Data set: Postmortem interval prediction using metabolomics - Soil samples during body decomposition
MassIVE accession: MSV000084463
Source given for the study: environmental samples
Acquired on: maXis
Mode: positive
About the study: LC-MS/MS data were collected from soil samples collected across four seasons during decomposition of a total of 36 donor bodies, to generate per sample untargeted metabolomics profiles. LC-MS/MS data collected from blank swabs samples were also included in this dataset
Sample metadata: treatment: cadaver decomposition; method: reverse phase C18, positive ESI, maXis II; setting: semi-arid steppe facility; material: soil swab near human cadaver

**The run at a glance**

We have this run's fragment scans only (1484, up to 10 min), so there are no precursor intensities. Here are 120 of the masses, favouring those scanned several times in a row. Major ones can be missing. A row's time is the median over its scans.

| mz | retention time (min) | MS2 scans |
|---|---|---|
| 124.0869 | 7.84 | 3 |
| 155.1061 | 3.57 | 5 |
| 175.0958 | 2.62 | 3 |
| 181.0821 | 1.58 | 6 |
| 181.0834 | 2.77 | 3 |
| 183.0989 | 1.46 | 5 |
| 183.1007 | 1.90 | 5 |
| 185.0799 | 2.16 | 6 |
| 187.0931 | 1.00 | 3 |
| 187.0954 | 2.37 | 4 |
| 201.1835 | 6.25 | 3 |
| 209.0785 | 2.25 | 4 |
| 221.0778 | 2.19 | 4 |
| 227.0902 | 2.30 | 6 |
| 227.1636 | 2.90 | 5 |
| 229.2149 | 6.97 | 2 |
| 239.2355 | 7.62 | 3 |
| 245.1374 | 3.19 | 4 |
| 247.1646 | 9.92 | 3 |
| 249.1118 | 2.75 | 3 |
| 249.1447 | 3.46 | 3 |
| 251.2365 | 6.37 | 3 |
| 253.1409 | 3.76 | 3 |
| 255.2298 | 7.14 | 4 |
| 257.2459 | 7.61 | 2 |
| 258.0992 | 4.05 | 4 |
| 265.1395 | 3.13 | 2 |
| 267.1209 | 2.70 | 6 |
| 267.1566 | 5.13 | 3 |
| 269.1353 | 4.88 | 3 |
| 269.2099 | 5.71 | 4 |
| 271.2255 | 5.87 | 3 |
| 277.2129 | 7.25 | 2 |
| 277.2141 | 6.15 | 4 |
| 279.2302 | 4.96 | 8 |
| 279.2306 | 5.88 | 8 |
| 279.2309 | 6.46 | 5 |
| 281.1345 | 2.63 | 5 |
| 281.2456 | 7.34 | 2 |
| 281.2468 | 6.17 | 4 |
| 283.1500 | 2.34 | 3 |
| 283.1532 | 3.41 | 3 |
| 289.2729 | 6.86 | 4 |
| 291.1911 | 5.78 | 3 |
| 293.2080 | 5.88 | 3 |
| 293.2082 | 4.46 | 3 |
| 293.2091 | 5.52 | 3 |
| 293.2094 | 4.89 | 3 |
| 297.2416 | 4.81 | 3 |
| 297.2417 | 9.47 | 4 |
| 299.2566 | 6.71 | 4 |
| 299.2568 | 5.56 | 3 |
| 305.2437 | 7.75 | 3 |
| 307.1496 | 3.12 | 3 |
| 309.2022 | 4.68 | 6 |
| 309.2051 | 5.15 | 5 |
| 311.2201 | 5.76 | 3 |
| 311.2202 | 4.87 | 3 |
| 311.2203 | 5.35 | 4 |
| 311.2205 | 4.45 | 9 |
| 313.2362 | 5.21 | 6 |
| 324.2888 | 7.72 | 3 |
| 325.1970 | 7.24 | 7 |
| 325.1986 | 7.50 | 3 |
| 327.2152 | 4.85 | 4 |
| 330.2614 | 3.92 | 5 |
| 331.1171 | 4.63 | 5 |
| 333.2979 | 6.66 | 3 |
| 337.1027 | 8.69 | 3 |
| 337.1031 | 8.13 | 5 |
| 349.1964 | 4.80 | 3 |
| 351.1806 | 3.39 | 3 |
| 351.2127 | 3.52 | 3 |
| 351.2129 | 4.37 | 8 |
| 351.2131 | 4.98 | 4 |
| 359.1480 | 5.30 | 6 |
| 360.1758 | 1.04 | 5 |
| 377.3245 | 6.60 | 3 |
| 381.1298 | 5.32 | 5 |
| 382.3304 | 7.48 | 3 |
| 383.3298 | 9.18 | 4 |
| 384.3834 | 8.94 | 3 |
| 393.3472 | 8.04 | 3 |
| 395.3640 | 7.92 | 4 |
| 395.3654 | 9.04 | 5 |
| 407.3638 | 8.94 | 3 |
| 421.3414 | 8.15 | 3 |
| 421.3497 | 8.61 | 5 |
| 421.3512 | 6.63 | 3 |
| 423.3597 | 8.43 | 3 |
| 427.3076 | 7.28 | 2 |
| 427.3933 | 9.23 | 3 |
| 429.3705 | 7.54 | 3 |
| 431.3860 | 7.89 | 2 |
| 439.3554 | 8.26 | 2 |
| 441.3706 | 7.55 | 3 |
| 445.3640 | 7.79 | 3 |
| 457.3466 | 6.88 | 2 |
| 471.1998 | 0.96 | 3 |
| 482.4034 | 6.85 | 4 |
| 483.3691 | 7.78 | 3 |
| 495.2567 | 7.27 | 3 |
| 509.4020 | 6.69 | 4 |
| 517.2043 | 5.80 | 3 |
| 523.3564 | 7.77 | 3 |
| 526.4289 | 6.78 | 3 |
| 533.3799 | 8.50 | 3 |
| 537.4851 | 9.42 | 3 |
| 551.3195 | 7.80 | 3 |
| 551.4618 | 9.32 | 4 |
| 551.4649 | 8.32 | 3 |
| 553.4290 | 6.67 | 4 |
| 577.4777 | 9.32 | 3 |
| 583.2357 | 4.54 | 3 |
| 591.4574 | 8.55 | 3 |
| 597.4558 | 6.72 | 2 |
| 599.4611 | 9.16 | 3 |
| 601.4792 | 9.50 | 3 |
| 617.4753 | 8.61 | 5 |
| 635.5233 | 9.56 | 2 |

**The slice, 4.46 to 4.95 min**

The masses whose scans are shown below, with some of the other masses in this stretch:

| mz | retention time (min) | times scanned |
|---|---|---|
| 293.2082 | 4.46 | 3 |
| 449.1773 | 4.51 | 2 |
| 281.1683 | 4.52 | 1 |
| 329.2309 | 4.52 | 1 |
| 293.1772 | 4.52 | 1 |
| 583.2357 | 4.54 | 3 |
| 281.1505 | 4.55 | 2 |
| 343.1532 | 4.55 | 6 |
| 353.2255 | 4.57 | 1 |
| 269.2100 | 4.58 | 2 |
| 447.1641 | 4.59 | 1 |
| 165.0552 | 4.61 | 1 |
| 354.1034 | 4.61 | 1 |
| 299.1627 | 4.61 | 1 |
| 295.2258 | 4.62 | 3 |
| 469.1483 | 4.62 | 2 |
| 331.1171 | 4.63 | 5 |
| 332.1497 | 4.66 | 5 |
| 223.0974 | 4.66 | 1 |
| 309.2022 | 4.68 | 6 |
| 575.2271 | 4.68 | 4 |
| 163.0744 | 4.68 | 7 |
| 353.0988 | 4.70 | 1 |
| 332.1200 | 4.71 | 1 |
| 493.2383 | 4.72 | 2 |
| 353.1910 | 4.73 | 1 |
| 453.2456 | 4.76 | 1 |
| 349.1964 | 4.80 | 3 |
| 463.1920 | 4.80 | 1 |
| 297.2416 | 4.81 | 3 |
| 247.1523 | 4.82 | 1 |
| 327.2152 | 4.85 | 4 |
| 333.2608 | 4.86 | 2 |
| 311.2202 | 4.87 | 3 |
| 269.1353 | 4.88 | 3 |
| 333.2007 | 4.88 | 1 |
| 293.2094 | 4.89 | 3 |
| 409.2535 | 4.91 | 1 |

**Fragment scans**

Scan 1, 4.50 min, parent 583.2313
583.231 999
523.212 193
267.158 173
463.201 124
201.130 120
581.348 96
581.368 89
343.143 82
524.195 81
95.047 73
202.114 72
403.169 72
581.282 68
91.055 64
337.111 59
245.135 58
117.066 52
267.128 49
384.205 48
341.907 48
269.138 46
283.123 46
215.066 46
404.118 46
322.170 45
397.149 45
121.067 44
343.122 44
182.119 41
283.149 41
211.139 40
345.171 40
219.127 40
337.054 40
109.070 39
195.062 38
Losses from the precursor: C2H4O2 to 523.212, C6H12O6 to 403.169. No formula scored well. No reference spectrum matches.

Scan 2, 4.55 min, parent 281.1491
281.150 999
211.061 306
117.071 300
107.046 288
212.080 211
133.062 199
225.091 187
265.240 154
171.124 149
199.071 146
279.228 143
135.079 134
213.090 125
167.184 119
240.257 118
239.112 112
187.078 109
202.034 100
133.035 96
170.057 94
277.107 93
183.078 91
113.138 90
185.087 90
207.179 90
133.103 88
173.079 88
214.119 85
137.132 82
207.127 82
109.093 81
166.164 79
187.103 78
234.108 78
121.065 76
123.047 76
Losses from the precursor: C5H8 to 213.090. Ranked ion formulas (unconfirmed): C14H21N2O4+, score 0.09. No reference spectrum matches.

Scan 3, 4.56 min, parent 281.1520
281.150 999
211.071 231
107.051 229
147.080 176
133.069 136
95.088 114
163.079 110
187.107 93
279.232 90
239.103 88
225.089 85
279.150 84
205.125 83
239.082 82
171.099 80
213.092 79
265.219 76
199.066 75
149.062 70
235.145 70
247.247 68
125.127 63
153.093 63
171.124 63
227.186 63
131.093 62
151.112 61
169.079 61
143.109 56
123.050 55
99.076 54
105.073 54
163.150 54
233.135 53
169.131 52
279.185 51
Losses from the precursor: CH2O2 to 235.145, C4H8 to 225.089, C5H8 to 213.092. Low-mass fragments fit 163.150 C12H19+. No formula scored well. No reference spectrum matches.

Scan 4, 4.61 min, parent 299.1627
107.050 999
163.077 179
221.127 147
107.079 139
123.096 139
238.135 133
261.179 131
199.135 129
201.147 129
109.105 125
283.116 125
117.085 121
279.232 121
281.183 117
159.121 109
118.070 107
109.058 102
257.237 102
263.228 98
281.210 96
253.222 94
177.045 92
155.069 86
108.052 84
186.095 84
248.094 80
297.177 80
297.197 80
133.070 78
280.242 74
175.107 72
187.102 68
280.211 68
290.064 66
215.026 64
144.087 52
Best ion formula, uncertain: C19H23O3+.

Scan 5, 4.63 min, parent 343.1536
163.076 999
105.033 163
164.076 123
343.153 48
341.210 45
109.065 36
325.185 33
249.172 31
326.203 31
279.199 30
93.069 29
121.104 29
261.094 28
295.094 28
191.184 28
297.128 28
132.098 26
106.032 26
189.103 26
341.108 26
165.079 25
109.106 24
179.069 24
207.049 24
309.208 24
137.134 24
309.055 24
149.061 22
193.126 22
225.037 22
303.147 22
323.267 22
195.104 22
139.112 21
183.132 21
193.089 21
[M+H]+ of C20H22O5; best candidate, uncertain: Di(propylene glycol) dibenzoate, CC(COCC(C)OC(=O)c1ccccc1)OC(=O)c1ccccc1. A better scan would help confirm this. Estimated probability 0.54.
Possible structures for C20H22O5 [M+H]+ (probability): Di(propylene glycol) dibenzoate, CC(COCC(C)OC(=O)c1ccccc1)OC(=O)c1ccccc1 0.54; 2-(2-benzoyloxypropoxy)propyl benzoate, CC(COC(=O)c1ccccc1)OCC(C)OC(=O)c1ccccc1 0.07; 3-(3-benzoyloxypropoxy)propyl benzoate, O=C(OCCCOCCCOC(=O)c1ccccc1)c1ccccc1 0.06; none of these 0.33
Peak assignments: 105.033 C7H5O+; 163.076 C10H11O2+; 343.153 precursor

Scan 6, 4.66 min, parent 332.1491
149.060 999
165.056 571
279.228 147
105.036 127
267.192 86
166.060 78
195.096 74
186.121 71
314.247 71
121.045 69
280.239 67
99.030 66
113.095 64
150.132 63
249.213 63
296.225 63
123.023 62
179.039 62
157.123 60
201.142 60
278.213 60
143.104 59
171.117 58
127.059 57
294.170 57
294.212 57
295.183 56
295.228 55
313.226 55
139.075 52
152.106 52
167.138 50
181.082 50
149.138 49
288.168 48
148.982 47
Best ion formula, uncertain: C18H22NO5+. Estimated probability 0.58.
Peak assignments: 113.095 C7H13O+; 139.075 C8H11O2+; 149.060 C9H9O2+; 152.106 C9H14NO+; 157.123 C9H17O2+; 165.056 C9H9O3+; 171.117 C13H15+

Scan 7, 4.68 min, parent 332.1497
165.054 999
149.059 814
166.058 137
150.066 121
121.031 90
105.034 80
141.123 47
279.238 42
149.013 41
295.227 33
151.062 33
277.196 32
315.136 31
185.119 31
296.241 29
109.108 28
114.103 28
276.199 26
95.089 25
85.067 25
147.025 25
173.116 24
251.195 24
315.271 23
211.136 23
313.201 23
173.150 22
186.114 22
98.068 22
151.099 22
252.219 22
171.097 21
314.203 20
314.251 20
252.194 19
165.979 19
Best ion formula, uncertain: C18H22NO5+. A better scan would help confirm this. Estimated probability 0.90.
Peak assignments: 105.034 C7H5O+; 149.059 C9H9O2+; 165.054 C9H9O3+

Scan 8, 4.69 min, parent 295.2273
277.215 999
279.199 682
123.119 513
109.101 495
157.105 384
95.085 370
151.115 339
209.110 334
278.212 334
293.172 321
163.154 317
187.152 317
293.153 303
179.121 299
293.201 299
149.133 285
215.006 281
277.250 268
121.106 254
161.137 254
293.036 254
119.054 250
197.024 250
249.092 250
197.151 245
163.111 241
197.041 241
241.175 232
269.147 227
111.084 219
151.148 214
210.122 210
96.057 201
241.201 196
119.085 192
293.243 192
Losses from the precursor: H2O to 277.215. Ranked ion formulas (unconfirmed): C18H31O3+, score 0.68. If C18H31O3+: fragments: 279.199 C17H27O3+, 277.215 C18H29O2+, 163.111 C11H15O+, 151.148 C11H19+, 149.133 C11H17+, 123.119 C9H15+, 119.085 C9H11+, 109.101 C8H13+, 95.085 C7H11+. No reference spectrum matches.

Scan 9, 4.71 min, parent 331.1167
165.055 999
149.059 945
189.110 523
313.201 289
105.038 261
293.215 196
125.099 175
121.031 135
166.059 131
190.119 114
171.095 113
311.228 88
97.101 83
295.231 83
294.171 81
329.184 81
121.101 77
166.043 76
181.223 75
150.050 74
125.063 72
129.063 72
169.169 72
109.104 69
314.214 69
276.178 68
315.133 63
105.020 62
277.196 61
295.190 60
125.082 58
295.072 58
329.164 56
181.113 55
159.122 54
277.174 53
Best ion formula, uncertain: C18H19O6+. Estimated probability 0.60.
Peak assignments: 97.101 C7H13+; 105.020 C3H5O4+; 121.101 C9H13+; 149.059 C9H9O2+; 165.055 C9H9O3+

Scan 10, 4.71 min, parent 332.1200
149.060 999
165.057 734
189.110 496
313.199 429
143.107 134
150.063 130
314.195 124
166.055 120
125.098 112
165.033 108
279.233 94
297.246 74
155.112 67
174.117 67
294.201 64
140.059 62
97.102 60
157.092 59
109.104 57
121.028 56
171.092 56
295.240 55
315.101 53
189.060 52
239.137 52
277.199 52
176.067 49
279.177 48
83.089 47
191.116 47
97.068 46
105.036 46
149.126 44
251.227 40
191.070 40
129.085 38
Best ion formula, uncertain: C18H19O6+. The selected precursor is its M+1 isotope peak.

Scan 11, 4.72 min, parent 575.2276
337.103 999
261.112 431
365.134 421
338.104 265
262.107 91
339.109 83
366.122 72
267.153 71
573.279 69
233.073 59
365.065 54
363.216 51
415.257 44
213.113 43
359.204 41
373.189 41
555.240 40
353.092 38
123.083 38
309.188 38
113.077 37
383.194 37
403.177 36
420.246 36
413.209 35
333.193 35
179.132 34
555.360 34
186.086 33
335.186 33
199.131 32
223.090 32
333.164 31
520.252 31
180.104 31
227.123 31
Best ion formula, uncertain: C31H36NaO9+. Estimated probability 0.60.
Peak assignments: 213.113 C11H17O4+

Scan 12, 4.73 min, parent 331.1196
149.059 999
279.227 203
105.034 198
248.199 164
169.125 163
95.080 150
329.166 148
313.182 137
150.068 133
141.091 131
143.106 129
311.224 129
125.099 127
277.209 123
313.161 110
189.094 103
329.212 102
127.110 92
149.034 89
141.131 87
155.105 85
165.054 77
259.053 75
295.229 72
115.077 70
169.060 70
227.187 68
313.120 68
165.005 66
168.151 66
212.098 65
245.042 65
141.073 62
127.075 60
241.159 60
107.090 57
The ion is C18H19O6+. A better scan would help confirm this.

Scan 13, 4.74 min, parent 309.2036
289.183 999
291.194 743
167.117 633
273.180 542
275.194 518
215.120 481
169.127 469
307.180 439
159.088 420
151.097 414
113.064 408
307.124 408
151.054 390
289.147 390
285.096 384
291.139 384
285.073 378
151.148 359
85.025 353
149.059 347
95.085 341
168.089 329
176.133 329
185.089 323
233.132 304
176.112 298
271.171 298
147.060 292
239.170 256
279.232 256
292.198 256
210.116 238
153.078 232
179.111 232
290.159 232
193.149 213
Best ion formula, uncertain: C18H29O4+. A better scan would help confirm this. Much of the strong signal is not assigned to this ion.

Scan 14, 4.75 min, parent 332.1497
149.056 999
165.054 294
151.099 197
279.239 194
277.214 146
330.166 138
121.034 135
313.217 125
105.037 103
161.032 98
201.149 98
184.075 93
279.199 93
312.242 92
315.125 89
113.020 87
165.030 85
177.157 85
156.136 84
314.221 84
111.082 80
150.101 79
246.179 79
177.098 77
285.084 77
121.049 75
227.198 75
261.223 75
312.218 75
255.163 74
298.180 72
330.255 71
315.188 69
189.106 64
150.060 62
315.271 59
The ion is C18H22NO5+. A better scan would help confirm this. Much of the strong signal is not assigned to this ion.

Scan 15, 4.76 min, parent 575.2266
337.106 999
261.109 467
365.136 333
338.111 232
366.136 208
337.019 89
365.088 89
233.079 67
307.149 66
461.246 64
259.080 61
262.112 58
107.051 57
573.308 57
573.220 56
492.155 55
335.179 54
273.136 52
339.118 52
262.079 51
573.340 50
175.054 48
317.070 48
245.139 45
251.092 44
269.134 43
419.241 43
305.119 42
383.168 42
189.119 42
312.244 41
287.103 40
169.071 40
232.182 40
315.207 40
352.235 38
C31H36NaO9+; most likely C31H36O9 as [M+Na]+. No structure assigned. Estimated probability 0.73.
Peak assignments: 245.139 C12H21O5+; 251.092 C13H15O5+; 273.136 C13H21O6+; 287.103 C18H16NaO2+; 339.118 C18H20NaO5+

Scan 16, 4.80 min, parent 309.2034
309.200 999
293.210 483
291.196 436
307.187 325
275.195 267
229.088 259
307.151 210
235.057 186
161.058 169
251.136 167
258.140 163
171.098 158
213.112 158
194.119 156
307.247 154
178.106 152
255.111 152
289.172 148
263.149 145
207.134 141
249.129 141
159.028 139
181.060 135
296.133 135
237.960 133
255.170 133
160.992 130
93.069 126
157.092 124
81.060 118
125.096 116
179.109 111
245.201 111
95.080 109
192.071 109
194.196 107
Losses from the precursor: H2O to 291.196, 3 H2O to 255.170. No formula scored well. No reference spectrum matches.

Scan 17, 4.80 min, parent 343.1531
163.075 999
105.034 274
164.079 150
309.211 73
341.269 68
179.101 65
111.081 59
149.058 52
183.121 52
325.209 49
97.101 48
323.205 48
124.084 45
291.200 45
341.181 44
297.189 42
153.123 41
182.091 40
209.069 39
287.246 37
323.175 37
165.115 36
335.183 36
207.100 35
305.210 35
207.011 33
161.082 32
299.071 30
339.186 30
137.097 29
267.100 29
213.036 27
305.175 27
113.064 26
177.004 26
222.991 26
[M+H]+ of C20H22O5; best candidate, uncertain: Di(propylene glycol) dibenzoate, CC(COCC(C)OC(=O)c1ccccc1)OC(=O)c1ccccc1. Estimated probability 0.58. Class: Benzene and substituted derivatives.
Possible structures for C20H22O5 [M+H]+ (probability): Di(propylene glycol) dibenzoate, CC(COCC(C)OC(=O)c1ccccc1)OC(=O)c1ccccc1 0.58; 2-(2-benzoyloxypropoxy)propyl benzoate, CC(COC(=O)c1ccccc1)OCC(C)OC(=O)c1ccccc1 0.07; 3-(3-benzoyloxypropoxy)propyl benzoate, O=C(OCCCOCCCOC(=O)c1ccccc1)c1ccccc1 0.07; none of these 0.28
Peak assignments: 97.101 C7H13+; 105.034 C7H5O+; 111.081 C7H11O+; 163.075 C10H11O2+

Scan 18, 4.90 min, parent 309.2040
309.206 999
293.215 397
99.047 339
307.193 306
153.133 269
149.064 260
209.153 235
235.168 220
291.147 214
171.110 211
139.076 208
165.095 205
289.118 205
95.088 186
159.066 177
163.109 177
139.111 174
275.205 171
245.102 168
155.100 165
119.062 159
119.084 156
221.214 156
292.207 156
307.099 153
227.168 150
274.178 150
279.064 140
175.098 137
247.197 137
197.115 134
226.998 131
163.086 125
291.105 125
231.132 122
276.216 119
Best ion formula, uncertain: C18H29O4+. A better scan would help confirm this. Much of the strong signal is not assigned to this ion.

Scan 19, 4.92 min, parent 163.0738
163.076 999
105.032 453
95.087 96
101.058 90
Best ion formula, uncertain: C10H11O2+. Estimated probability 0.64.
Possible structures for C10H10O2 [M+H]+ (probability): Allyl benzoate, C=CCOC(=O)c1ccccc1 0.38; Benzoylacetone, CC(=O)CC(=O)c1ccccc1 0.03; none of these 0.59
Peak assignments: 105.032 C7H5O+; 163.076 precursor

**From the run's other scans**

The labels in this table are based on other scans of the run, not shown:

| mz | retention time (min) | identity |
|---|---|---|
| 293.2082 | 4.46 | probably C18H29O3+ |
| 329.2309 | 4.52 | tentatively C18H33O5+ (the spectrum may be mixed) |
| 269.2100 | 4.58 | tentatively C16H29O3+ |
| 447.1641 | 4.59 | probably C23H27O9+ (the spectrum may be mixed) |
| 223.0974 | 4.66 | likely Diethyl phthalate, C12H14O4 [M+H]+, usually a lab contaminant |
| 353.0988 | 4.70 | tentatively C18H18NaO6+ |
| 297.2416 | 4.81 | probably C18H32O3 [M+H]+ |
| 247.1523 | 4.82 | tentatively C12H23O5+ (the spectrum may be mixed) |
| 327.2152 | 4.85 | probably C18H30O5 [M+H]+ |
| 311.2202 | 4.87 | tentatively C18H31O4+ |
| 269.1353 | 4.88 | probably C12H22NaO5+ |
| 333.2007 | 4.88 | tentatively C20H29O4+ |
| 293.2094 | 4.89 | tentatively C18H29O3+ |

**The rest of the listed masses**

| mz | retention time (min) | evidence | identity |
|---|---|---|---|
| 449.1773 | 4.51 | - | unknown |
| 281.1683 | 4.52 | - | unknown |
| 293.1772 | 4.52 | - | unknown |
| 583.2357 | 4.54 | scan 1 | unknown |
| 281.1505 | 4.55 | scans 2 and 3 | unknown |
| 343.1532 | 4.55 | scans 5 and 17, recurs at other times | tentatively Di(propylene glycol) dibenzoate, C20H22O5 [M+H]+, usually a lab contaminant (perhaps background, or a peak's tail) |
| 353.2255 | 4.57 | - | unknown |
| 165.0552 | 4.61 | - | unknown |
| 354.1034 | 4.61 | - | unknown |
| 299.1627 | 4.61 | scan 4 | tentatively C19H23O3+ |
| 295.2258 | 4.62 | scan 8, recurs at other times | unknown (perhaps background, or a peak's tail) |
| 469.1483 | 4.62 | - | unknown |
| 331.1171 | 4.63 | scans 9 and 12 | tentatively C18H19O6+ |
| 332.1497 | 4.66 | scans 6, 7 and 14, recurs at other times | tentatively C18H22NO5+ (perhaps background, or a peak's tail) |
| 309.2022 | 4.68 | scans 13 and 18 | tentatively C18H29O4+ (the spectrum may be mixed) |
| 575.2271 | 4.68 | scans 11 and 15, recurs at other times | probably C31H36O9 [M+Na]+ (perhaps background, or a peak's tail) |
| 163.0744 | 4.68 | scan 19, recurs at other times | tentatively C10H11O2+ (perhaps background, or a peak's tail) |
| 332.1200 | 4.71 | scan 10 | perhaps an isotope peak of C18H19O6+ |
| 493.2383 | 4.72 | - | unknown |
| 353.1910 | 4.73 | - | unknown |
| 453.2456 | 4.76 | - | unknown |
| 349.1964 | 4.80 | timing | probably [M+Na]+ of the molecule that gives 327.2152 (C18H30O5) |
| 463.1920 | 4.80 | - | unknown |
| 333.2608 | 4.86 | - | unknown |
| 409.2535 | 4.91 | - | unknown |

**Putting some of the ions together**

- At 4.85 min, 2 masses probably come from one molecule, C18H30O5: 327.2152 [M+H]+ and 349.1964 [M+Na]+.